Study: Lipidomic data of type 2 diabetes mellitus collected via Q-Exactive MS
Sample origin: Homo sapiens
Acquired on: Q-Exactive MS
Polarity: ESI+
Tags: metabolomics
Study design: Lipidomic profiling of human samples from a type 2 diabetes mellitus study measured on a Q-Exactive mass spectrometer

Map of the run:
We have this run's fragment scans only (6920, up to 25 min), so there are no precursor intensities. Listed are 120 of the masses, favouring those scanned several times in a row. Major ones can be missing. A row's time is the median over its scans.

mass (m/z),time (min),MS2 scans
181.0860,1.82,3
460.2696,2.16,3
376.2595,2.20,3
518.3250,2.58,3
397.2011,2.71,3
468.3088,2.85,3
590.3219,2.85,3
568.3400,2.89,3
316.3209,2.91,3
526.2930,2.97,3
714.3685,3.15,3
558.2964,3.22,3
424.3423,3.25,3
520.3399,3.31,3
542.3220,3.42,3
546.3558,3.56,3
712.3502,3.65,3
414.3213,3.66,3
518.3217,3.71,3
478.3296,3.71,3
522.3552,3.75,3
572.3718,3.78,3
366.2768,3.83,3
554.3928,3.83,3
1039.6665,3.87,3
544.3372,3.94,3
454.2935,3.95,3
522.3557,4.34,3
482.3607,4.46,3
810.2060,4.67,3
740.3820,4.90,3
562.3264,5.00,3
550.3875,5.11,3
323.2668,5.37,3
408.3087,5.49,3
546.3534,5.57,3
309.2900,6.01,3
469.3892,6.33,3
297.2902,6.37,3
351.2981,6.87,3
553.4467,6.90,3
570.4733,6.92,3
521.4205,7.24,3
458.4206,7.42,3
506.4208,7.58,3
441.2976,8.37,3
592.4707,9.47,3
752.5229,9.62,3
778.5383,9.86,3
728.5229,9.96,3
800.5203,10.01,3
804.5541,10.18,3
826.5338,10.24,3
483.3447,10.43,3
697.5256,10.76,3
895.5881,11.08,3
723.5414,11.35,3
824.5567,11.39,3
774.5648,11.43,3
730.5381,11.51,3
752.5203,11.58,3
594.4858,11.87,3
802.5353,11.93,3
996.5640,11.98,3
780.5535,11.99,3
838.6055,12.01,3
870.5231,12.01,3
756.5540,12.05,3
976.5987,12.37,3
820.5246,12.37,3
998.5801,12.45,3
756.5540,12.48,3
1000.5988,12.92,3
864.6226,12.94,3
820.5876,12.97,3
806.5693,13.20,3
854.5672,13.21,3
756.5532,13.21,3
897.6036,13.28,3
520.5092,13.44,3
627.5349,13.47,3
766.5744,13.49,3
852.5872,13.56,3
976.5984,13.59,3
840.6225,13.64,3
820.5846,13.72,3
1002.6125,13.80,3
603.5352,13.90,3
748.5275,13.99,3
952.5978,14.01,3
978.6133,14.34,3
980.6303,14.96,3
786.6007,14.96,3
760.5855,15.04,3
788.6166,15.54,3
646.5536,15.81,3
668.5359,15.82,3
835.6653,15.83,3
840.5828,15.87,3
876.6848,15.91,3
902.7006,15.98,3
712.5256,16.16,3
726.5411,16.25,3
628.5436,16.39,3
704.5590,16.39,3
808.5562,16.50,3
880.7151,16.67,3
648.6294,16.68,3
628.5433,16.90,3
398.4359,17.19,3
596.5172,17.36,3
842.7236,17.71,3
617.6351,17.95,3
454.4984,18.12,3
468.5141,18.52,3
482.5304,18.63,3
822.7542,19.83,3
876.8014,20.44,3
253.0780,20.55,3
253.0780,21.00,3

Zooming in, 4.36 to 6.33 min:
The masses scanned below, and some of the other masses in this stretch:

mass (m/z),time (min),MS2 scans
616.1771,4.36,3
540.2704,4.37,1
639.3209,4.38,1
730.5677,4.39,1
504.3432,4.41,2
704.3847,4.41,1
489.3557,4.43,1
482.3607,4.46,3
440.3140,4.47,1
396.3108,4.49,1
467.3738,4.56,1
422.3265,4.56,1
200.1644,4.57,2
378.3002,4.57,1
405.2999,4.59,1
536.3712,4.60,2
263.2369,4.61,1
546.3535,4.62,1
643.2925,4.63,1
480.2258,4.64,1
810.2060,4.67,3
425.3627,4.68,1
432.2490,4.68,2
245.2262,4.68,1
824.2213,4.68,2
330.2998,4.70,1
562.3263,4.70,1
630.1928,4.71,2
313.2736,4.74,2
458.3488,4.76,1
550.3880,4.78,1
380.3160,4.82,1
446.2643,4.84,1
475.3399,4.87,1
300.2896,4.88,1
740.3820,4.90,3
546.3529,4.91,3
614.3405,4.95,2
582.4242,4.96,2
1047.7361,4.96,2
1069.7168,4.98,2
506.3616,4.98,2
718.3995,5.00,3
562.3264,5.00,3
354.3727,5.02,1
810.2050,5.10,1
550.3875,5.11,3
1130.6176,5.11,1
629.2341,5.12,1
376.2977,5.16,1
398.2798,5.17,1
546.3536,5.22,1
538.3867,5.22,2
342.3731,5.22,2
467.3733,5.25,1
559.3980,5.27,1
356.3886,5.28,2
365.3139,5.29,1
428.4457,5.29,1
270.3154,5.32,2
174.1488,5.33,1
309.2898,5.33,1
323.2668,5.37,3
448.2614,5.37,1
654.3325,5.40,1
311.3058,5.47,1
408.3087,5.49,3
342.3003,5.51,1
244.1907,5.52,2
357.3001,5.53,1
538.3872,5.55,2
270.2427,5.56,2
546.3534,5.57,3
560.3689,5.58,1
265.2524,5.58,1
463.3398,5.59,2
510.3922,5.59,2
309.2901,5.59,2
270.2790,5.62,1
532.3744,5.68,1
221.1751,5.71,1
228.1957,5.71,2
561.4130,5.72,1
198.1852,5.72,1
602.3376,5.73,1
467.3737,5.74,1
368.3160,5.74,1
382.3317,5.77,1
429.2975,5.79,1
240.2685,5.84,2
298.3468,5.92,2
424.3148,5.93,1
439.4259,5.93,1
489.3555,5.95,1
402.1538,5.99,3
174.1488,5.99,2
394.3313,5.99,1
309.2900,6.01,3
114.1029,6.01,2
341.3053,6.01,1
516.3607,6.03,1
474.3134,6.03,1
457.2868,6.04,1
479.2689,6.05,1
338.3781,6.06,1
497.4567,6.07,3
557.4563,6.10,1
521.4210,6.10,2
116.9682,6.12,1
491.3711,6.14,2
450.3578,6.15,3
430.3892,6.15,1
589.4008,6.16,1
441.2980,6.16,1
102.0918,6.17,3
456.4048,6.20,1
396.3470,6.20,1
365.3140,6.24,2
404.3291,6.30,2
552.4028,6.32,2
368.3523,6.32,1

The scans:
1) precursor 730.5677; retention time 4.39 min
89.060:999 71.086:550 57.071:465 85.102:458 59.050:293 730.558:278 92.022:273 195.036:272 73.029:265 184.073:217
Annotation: Tentative composition C37H80NO12+. (p = 0.58).
Fragment ions:
  m/z 89.060 C4H9O2+
  m/z 85.102 C6H13+
  m/z 73.029 C3H5O2+
  m/z 71.086 C5H11+
  m/z 59.050 C3H7O+
  m/z 57.071 C4H9+
Structure candidates for C37H76O12 [M+NH4]+, most likely first:
  50% CCCCCCCCCCCCCCCOCCOCCOCCOCCOCCOCCOCCOCCOCCOCCOCCO
  50% something else

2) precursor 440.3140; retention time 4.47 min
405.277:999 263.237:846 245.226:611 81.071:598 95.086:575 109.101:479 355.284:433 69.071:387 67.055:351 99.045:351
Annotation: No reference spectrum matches. No formula scored well. Fragments with one fitting formula: 109.101 C8H13+, 99.045 C5H7O2+, 95.086 C7H11+, 81.071 C6H9+, 69.071 C5H9+, 67.055 C5H7+.

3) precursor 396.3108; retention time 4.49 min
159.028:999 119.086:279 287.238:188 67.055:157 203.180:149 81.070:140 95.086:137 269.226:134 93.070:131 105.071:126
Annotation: Composition C23H42NO4+; not identified further. (p = 1.00).
Fragment ions:
  m/z 287.238 C20H31O+
  m/z 203.180 C15H23+
  m/z 119.086 C9H11+
  m/z 105.071 C8H9+
  m/z 95.086 C7H11+
  m/z 93.070 C7H9+
  m/z 81.070 C6H9+
  m/z 67.055 C5H7+

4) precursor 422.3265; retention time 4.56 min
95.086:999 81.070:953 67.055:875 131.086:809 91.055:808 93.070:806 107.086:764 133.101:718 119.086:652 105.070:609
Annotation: Tentatively the lipid MG 22:5 (C25H40O4, [M+NH4]+). (p = 0.51).
Fragment ions:
  m/z 133.101 C10H13+
  m/z 131.086 C10H11+
  m/z 119.086 C9H11+
  m/z 107.086 C8H11+
  m/z 105.070 C8H9+
  m/z 95.086 C7H11+
  m/z 93.070 C7H9+
  m/z 91.055 C7H7+
  m/z 81.070 C6H9+
  m/z 67.055 C5H7+

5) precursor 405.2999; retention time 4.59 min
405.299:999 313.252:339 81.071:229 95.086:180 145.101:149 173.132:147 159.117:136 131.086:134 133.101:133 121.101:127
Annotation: Appears at about the same time as scan 4, and together they fit one molecule, C25H40O4, as [M+NH4]+ there and [M+H]+ here. Without that clue: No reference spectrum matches. No formula scored well. Fragments with one fitting formula: 131.086 C10H11+, 95.086 C7H11+, 81.071 C6H9+.

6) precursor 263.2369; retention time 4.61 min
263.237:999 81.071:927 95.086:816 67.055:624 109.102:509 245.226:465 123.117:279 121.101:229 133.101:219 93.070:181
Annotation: Composition C18H31O+; not identified further. (p = 1.00). Class: Fatty Acyls.
Fragment ions:
  m/z 263.237 C18H31O+ (precursor)
  m/z 133.101 C10H13+
  m/z 123.117 C9H15+
  m/z 121.101 C9H13+
  m/z 109.102 C8H13+
  m/z 95.086 C7H11+
  m/z 93.070 C7H9+
  m/z 81.071 C6H9+
  m/z 67.055 C5H7+

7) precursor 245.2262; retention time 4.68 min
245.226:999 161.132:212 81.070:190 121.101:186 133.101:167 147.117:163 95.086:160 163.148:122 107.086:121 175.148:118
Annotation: Composition C18H29+; not identified further. (p = 1.00).
Fragment ions:
  m/z 245.226 C18H29+ (precursor)
  m/z 175.148 C13H19+ loss of C5H10
  m/z 163.148 C12H19+ loss of C6H10
  m/z 147.117 C11H15+ loss of C7H14
  m/z 133.101 C10H13+
  m/z 121.101 C9H13+
  m/z 107.086 C8H11+
  m/z 95.086 C7H11+
  m/z 81.070 C6H9+
Structure candidates for C18H30O [M+H-H2O]+, most likely first:
  44% octadeca-7,9,12,15-tetraen-6-ol, CCC=CCC=CCC=CC=CC(O)CCCCC
  6% octadeca-3,6,10,12-tetraen-9-ol, CCC=CCC=CCC(O)C=CC=CCCCCC
  4% octadeca-4,6,9,12-tetraen-3-ol, CCCCCC=CCC=CCC=CC=CC(O)CC
  46% something else

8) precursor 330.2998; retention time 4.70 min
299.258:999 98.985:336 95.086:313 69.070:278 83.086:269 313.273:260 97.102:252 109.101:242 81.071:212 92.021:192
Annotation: Composition C19H40NO3+; not identified further. (p = 1.00).
Fragment ions:
  m/z 299.258 C18H35O3+ loss of CH5N
  m/z 109.101 C8H13+
  m/z 97.102 C7H13+
  m/z 95.086 C7H11+
  m/z 83.086 C6H11+
  m/z 81.071 C6H9+
  m/z 69.070 C5H9+

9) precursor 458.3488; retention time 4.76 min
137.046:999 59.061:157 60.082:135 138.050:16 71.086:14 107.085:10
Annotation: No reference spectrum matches. Candidate ion formulas, none certain: C26H44N5O2+ 0.24. Fragments with one fitting formula: 137.046 C5H5N4O+.

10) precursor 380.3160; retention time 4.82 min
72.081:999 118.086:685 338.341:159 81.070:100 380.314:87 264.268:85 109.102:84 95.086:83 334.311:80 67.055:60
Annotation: C23H42NO3+; most likely C23H41NO3 as [M+H]+. No structure assigned. (p = 0.95). Class: Carboxylic acids and derivatives.
Fragment ions:
  m/z 380.314 C23H42NO3+ (precursor)
  m/z 334.311 C22H40NO+ loss of CH2O2
  m/z 118.086 C5H12NO2+
  m/z 109.102 C8H13+
  m/z 95.086 C7H11+
  m/z 81.070 C6H9+
  m/z 72.081 C4H10N+
  m/z 67.055 C5H7+

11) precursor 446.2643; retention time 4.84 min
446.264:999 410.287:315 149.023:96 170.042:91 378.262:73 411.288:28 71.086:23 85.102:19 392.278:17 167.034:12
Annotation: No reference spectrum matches. No formula scored well. Fragments with one fitting formula: 85.102 C6H13+, 71.086 C5H11+.

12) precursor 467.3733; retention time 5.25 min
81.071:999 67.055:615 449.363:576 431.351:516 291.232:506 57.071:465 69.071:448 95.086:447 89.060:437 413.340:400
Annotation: Tentative composition C28H51O5+. (p = 0.69).
Fragment ions:
  m/z 449.363 C28H49O4+ loss of H2O
  m/z 291.232 C19H31O2+
  m/z 95.086 C7H11+
  m/z 81.071 C6H9+
  m/z 69.071 C5H9+
  m/z 67.055 C5H7+
  m/z 57.071 C4H9+

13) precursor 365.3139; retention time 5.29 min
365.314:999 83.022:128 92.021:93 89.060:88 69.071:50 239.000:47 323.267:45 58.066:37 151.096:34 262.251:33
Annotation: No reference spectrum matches. No formula scored well. Losses from the precursor: C3H6 to 323.267. Fragments with one fitting formula: 89.060 C4H9O2+, 69.071 C5H9+. Commonly read as 89.060 (polyethylene glycol unit), though other structures fit.

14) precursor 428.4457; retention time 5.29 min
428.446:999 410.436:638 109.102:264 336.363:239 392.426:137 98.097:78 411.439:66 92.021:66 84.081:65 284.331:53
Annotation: C27H58NO2+; most likely C27H57NO2 as [M+H]+. No structure assigned. (p = 0.75).
Fragment ions:
  m/z 428.446 C27H58NO2+ (precursor)
  m/z 410.436 C27H56NO+ loss of H2O
  m/z 392.426 C27H54N+ loss of 2 H2O
  m/z 284.331 C19H42N+
  m/z 109.102 C8H13+
  m/z 98.097 C6H12N+
  m/z 84.081 C5H10N+

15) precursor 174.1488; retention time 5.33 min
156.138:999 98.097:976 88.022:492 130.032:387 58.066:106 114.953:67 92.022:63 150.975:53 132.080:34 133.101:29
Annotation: Composition C9H20NO2+; not identified further. (p = 1.00).
Fragment ions:
  m/z 156.138 C9H18NO+ loss of H2O
  m/z 98.097 C6H12N+ loss of C3H8O2
  m/z 58.066 C3H8N+

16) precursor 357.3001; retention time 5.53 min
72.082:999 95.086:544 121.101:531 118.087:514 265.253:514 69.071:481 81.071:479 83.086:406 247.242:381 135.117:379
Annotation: MG 18:1, C21H40O4, [M+H]+ (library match).
Fragment ions:
  m/z 265.253 C18H33O+ loss of C3H8O3
  m/z 135.117 C10H15+
  m/z 121.101 C9H13+
  m/z 95.086 C7H11+
  m/z 83.086 C6H11+
  m/z 81.071 C6H9+
  m/z 69.071 C5H9+

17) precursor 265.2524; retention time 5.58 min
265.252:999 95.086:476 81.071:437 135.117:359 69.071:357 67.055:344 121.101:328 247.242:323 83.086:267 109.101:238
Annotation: Composition C18H33O+; not identified further. (p = 1.00). Class: Fatty Acyls.
Fragment ions:
  m/z 265.252 C18H33O+ (precursor)
  m/z 247.242 C18H31+ loss of H2O
  m/z 135.117 C10H15+
  m/z 121.101 C9H13+
  m/z 109.101 C8H13+
  m/z 95.086 C7H11+
  m/z 83.086 C6H11+
  m/z 81.071 C6H9+
  m/z 69.071 C5H9+
  m/z 67.055 C5H7+

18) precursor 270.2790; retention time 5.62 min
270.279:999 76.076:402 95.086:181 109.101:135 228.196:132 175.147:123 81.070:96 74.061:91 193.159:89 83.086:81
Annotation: Composition C17H36NO+; not identified further. (p = 0.94).
Fragment ions:
  m/z 270.279 C17H36NO+ (precursor)
  m/z 109.101 C8H13+
  m/z 95.086 C7H11+
  m/z 83.086 C6H11+
  m/z 81.070 C6H9+
  m/z 76.076 C3H10NO+
  m/z 74.061 C3H8NO+

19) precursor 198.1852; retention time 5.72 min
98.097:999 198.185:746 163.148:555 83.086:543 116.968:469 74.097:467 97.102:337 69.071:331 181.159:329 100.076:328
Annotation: Composition C12H24NO+; not identified further. (p = 1.00).
Fragment ions:
  m/z 198.185 C12H24NO+ (precursor)
  m/z 181.159 C12H21O+ loss of NH3
  m/z 163.148 C12H19+ loss of H2O + NH3
  m/z 100.076 C5H10NO+ loss of C7H14
  m/z 98.097 C6H12N+
  m/z 97.102 C7H13+
  m/z 83.086 C6H11+
  m/z 74.097 C4H12N+
  m/z 69.071 C5H9+

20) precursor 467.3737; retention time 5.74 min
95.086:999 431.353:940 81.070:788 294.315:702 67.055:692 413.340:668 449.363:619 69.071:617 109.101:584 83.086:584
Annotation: The ion is best explained as C28H51O5+.
Fragment ions:
  m/z 449.363 C28H49O4+ loss of H2O
  m/z 431.353 C28H47O3+ loss of 2 H2O
  m/z 109.101 C8H13+
  m/z 95.086 C7H11+
  m/z 83.086 C6H11+
  m/z 81.070 C6H9+
  m/z 69.071 C5H9+
  m/z 67.055 C5H7+

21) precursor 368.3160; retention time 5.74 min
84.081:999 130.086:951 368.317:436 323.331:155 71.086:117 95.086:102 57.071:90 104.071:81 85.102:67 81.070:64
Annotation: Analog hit: Leu-C16:0 | CCCCCCCCCCCCCCCC(=O)NC(CC(C)C)C(=O)O | [M+H]+ | delta -2.0157 | -H2. Likely C22H41NO3, observed as [M+H]+. The link is tentative.
Fragment ions:
  m/z 368.317 C22H42NO3+ (precursor)
  m/z 130.086 C6H12NO2+
  m/z 95.086 C7H11+
  m/z 85.102 C6H13+
  m/z 84.081 C5H10N+
  m/z 81.070 C6H9+
  m/z 71.086 C5H11+
  m/z 57.071 C4H9+

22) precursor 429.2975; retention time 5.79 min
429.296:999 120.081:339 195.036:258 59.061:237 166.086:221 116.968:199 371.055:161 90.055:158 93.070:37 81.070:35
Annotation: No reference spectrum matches. No formula scored well. Fragments with one fitting formula: 120.081 C8H10N+, 93.070 C7H9+, 90.055 C3H8NO2+, 81.070 C6H9+. Commonly read as 120.081 (phenylalanine immonium), though other structures fit.

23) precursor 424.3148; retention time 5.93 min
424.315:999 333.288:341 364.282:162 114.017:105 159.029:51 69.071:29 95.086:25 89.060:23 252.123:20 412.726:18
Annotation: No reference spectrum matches. No formula scored well. Fragments with one fitting formula: 95.086 C7H11+, 89.060 C4H9O2+.

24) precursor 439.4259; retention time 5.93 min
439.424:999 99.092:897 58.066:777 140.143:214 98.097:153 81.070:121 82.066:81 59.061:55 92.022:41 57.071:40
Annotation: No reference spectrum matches. No formula scored well. Fragments with one fitting formula: 99.092 C5H11N2+, 98.097 C6H12N+, 82.066 C5H8N+, 81.070 C6H9+.

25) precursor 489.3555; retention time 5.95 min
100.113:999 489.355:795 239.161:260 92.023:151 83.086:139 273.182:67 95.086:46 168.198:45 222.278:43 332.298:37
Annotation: Tentative composition C28H50NaO5+. This ion alone may not settle the call.

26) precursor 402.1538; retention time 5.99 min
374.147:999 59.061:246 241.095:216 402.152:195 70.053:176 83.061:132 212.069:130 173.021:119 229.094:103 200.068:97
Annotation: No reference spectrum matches. No formula scored well. Fragments with one fitting formula: 83.061 C4H7N2+.

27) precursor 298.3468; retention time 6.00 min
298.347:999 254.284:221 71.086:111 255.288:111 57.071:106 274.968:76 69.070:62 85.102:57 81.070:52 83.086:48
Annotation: Composition C20H44N+; not identified further.

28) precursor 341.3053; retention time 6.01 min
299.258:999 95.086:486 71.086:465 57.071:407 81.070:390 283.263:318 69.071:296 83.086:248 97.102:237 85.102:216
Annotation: C21H41O3+; most likely C21H40O3 as [M+H]+. No structure assigned. (p = 0.89).
Fragment ions:
  m/z 97.102 C7H13+
  m/z 95.086 C7H11+
  m/z 85.102 C6H13+
  m/z 83.086 C6H11+
  m/z 81.070 C6H9+
  m/z 71.086 C5H11+
  m/z 69.071 C5H9+
  m/z 57.071 C4H9+

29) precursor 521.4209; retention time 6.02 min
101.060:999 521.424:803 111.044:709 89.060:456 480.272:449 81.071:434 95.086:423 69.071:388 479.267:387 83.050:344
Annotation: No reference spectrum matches. No formula scored well. Fragments with one fitting formula: 111.044 C6H7O2+, 101.060 C5H9O2+, 95.086 C7H11+, 89.060 C4H9O2+, 83.050 C5H7O+, 81.071 C6H9+, 69.071 C5H9+. Commonly read as 89.060 (polyethylene glycol unit), though other structures fit.

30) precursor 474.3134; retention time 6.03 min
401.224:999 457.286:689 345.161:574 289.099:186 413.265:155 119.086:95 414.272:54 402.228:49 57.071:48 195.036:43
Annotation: Tentative composition C28H45NO3P+. This ion alone may not settle the call.

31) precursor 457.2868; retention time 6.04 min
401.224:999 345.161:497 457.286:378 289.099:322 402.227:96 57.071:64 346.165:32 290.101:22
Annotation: C28H42O3P+; most likely C28H41O3P as [M+H]+. No structure assigned.

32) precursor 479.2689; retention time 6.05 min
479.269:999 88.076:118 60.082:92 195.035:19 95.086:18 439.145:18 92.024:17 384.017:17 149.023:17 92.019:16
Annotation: Elutes with scan 31, and the two masses fit one molecule, C28H41O3P, as [M+H]+ there and [M+Na]+ here. That would make the ion C28H41NaO3P+.

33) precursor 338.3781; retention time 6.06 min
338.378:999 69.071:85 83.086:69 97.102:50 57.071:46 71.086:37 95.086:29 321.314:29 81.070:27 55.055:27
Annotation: C23H48N+; most likely C23H47N as [M+H]+. No structure assigned. (p = 0.83).
Fragment ions:
  m/z 338.378 C23H48N+ (precursor)
  m/z 97.102 C7H13+
  m/z 95.086 C7H11+
  m/z 83.086 C6H11+
  m/z 81.070 C6H9+
  m/z 71.086 C5H11+
  m/z 69.071 C5H9+
  m/z 57.071 C4H9+
  m/z 55.055 C4H7+

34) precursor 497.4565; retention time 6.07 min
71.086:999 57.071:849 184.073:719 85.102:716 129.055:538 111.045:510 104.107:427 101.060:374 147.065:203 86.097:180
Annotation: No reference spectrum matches. No formula scored well. Fragments with one fitting formula: 129.055 C6H9O3+, 111.045 C6H7O2+, 104.107 C5H14NO+, 101.060 C5H9O2+, 86.097 C5H12N+, 85.102 C6H13+, 71.086 C5H11+. Commonly read as 104.107 (choline), though other structures fit.

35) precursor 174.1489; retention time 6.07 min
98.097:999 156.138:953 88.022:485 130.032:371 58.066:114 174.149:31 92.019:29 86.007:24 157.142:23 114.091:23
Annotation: Composition C9H20NO2+; not identified further. (p = 1.00).
Fragment ions:
  m/z 174.149 C9H20NO2+ (precursor)
  m/z 156.138 C9H18NO+ loss of H2O
  m/z 98.097 C6H12N+ loss of C3H8O2
  m/z 58.066 C3H8N+

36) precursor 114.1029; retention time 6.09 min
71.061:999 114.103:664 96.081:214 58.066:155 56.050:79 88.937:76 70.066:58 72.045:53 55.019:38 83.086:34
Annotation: C5H12N3+; most likely C5H11N3 as [M+H]+. No structure assigned. (p = 0.73).
Fragment ions:
  m/z 114.103 C5H12N3+ (precursor)
  m/z 71.061 C3H7N2+ loss of C2H5N
  m/z 70.066 C4H8N+ loss of CH4N2
  m/z 58.066 C3H8N+ loss of C2H4N2
  m/z 56.050 C3H6N+ loss of C2H6N2

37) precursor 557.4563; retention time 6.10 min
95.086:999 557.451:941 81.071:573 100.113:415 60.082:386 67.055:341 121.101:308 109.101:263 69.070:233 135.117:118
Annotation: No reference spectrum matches. No formula scored well. Fragments with one fitting formula: 121.101 C9H13+, 109.101 C8H13+, 100.113 C6H14N+, 95.086 C7H11+, 81.071 C6H9+, 69.070 C5H9+, 67.055 C5H7+, 60.082 C3H10N+.

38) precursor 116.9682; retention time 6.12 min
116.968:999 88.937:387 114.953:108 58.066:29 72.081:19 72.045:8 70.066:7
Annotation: Likely inorganic or metal-containing ion. (p = 0.80)

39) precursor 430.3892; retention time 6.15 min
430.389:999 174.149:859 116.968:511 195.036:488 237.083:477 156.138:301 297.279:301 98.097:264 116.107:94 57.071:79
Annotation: C25H52NO4+; most likely C25H51NO4 as [M+H]+. No structure assigned.

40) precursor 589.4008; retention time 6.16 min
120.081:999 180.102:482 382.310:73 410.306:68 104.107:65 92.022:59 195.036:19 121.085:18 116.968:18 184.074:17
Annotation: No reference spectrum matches. No formula scored well. Fragments with one fitting formula: 120.081 C8H10N+, 104.107 C5H14NO+. Commonly read as 120.081 (phenylalanine immonium), though other structures fit.

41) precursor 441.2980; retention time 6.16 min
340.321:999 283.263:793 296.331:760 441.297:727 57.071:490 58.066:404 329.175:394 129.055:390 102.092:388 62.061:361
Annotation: Composition C26H42NaO4+; not identified further. This ion alone may not settle the call.

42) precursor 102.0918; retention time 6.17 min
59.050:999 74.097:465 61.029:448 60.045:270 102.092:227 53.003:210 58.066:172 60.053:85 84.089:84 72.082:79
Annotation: Tentative composition C5H12NO+. Possibly formed in the source. (p = 0.90).
Fragment ions:
  m/z 102.092 C5H12NO+ (precursor)
  m/z 74.097 C4H12N+ loss of CO
  m/z 72.082 C4H10N+ loss of CH2O
  m/z 60.045 C2H6NO+ loss of C3H6
  m/z 59.050 C3H7O+ loss of C2H5N
  m/z 58.066 C3H8N+ loss of C2H4O

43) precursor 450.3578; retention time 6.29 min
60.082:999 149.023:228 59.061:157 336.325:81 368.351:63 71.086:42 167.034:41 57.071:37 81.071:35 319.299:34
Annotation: Tentative composition C27H48NO4+. (p = 0.60).
Fragment ions:
  m/z 167.034 C8H7O4+
  m/z 149.023 C8H5O3+
  m/z 71.086 C5H11+
  m/z 60.082 C3H10N+

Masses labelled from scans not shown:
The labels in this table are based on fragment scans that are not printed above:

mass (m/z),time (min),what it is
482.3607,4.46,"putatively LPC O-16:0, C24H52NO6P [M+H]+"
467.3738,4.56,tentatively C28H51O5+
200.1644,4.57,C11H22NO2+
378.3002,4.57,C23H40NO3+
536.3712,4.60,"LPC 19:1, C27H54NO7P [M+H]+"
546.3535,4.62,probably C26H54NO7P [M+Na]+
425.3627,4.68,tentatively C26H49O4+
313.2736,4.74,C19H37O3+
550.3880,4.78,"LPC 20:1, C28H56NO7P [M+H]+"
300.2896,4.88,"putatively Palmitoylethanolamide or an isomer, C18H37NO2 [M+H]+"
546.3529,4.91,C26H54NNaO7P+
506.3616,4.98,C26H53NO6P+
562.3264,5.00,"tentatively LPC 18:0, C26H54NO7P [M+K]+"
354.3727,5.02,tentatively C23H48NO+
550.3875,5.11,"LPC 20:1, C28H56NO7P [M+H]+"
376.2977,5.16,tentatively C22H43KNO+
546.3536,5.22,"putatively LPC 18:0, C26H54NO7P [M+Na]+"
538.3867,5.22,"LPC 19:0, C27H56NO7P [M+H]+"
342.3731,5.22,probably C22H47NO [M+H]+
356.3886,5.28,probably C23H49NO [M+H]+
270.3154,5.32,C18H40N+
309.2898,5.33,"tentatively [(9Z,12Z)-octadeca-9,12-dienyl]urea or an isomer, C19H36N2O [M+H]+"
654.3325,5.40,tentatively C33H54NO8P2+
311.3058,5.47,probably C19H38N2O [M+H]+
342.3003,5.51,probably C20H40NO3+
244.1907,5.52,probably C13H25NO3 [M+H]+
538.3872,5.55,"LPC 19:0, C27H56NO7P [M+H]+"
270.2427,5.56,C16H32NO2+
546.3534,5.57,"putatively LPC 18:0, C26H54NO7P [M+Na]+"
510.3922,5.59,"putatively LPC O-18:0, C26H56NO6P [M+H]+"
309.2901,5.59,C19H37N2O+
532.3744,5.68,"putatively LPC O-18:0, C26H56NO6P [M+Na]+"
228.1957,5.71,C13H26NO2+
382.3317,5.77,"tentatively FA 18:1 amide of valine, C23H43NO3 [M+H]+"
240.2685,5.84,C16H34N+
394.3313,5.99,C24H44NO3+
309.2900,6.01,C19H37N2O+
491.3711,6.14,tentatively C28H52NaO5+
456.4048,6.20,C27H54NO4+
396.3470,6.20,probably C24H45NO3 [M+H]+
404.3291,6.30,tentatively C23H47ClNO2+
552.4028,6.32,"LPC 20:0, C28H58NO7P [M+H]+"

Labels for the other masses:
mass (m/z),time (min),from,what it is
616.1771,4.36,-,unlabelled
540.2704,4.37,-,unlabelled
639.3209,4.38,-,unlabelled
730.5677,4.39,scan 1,tentatively C37H80NO12+
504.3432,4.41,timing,probably [M+Na]+ of the molecule that gives 482.3607 (putatively LPC O-16:0)
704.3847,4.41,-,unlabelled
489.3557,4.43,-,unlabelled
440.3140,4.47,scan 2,unlabelled
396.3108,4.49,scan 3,C23H42NO4+
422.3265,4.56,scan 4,"tentatively MG 22:5, C25H40O4 [M+NH4]+"
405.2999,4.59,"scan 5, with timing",probably [M+H]+ of the molecule that gives 422.3265 (tentatively MG 22:5)
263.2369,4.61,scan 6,C18H31O+
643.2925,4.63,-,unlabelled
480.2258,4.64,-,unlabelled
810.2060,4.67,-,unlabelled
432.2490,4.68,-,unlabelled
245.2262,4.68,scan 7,C18H29+
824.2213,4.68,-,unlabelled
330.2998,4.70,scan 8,C19H40NO3+
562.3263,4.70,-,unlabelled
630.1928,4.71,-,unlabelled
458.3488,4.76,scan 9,unlabelled
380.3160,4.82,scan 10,probably C23H41NO3 [M+H]+
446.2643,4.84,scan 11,unlabelled
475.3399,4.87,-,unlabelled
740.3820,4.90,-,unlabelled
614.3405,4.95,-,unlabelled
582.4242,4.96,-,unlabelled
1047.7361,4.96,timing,probably [2M+H]+ of the molecule that gives 562.3264 (tentatively LPC 18:0)
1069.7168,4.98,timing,probably [2M+Na]+ of the molecule that gives 562.3264 (tentatively LPC 18:0)
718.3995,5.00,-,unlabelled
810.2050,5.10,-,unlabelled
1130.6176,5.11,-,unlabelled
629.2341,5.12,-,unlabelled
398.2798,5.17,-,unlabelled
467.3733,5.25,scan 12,tentatively C28H51O5+
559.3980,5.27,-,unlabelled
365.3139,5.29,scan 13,unlabelled
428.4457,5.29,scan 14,probably C27H57NO2 [M+H]+
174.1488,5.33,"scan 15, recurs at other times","C9H20NO2+ (perhaps background, or a peak's tail)"
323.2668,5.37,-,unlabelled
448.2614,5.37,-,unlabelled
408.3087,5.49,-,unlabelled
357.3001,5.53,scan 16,"putatively MG 18:1, C21H40O4 [M+H]+"
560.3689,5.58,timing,probably [M+Na]+ of the molecule that gives 538.3872 (LPC 19:0)
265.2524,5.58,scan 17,C18H33O+
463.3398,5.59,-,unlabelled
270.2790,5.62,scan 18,C17H36NO+
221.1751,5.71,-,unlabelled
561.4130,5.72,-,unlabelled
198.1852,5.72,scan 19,C12H24NO+
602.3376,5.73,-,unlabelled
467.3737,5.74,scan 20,C28H51O5+
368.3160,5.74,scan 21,probably C22H41NO3 [M+H]+
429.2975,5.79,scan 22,unlabelled
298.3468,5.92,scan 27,probably C20H44N+
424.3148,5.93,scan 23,unlabelled
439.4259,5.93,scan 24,unlabelled
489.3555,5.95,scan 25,tentatively C28H50NaO5+
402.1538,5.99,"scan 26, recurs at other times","unlabelled (perhaps background, or a peak's tail)"
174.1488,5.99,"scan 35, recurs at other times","C9H20NO2+ (perhaps background, or a peak's tail)"
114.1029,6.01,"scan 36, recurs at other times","probably C5H11N3 [M+H]+ (perhaps background, or a peak's tail)"
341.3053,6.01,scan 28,probably C21H40O3 [M+H]+
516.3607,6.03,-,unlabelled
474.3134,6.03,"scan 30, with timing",probably [M+NH4]+ of the molecule that gives 457.2868 (C28H41O3P)
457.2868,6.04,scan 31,probably C28H41O3P [M+H]+
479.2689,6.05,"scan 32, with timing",probably [M+Na]+ of the molecule that gives 457.2868 (C28H41O3P)
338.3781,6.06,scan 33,probably C23H47N [M+H]+
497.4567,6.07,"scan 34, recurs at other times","unlabelled (perhaps background, or a peak's tail)"
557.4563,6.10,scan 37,unlabelled
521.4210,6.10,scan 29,unlabelled
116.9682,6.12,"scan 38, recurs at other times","probably an inorganic or metal-containing ion (perhaps background, or a peak's tail)"
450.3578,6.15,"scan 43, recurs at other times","tentatively C27H48NO4+ (perhaps background, or a peak's tail)"
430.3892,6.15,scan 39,probably C25H51NO4 [M+H]+
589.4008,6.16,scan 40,unlabelled
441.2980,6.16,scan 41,probably C26H42NaO4+
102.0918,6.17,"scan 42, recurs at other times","tentatively C5H12NO+ (perhaps background, or a peak's tail)"
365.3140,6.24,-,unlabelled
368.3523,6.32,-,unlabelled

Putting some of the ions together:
- At 4.46 min, 2 masses probably come from one molecule, putatively LPC O-16:0 (C24H52NO6P): 482.3607 [M+H]+ and 504.3432 [M+Na]+.
- At 4.56 min, 2 masses probably come from one molecule, tentatively MG 22:5 (C25H40O4): 422.3265 [M+NH4]+ and 405.2999 [M+H]+.
- At 5.00 min, 3 masses probably come from one molecule, tentatively LPC 18:0 (C26H54NO7P): 562.3264 [M+K]+, 1047.7361 [2M+H]+ and 1069.7168 [2M+Na]+.
- At 5.55 min, 2 masses probably come from one molecule, LPC 19:0 (C27H56NO7P): 538.3872 [M+H]+ and 560.3689 [M+Na]+.
- At 6.04 min, 3 masses probably come from one molecule, C28H41O3P: 457.2868 [M+H]+, 479.2689 [M+Na]+ and 474.3134 [M+NH4]+.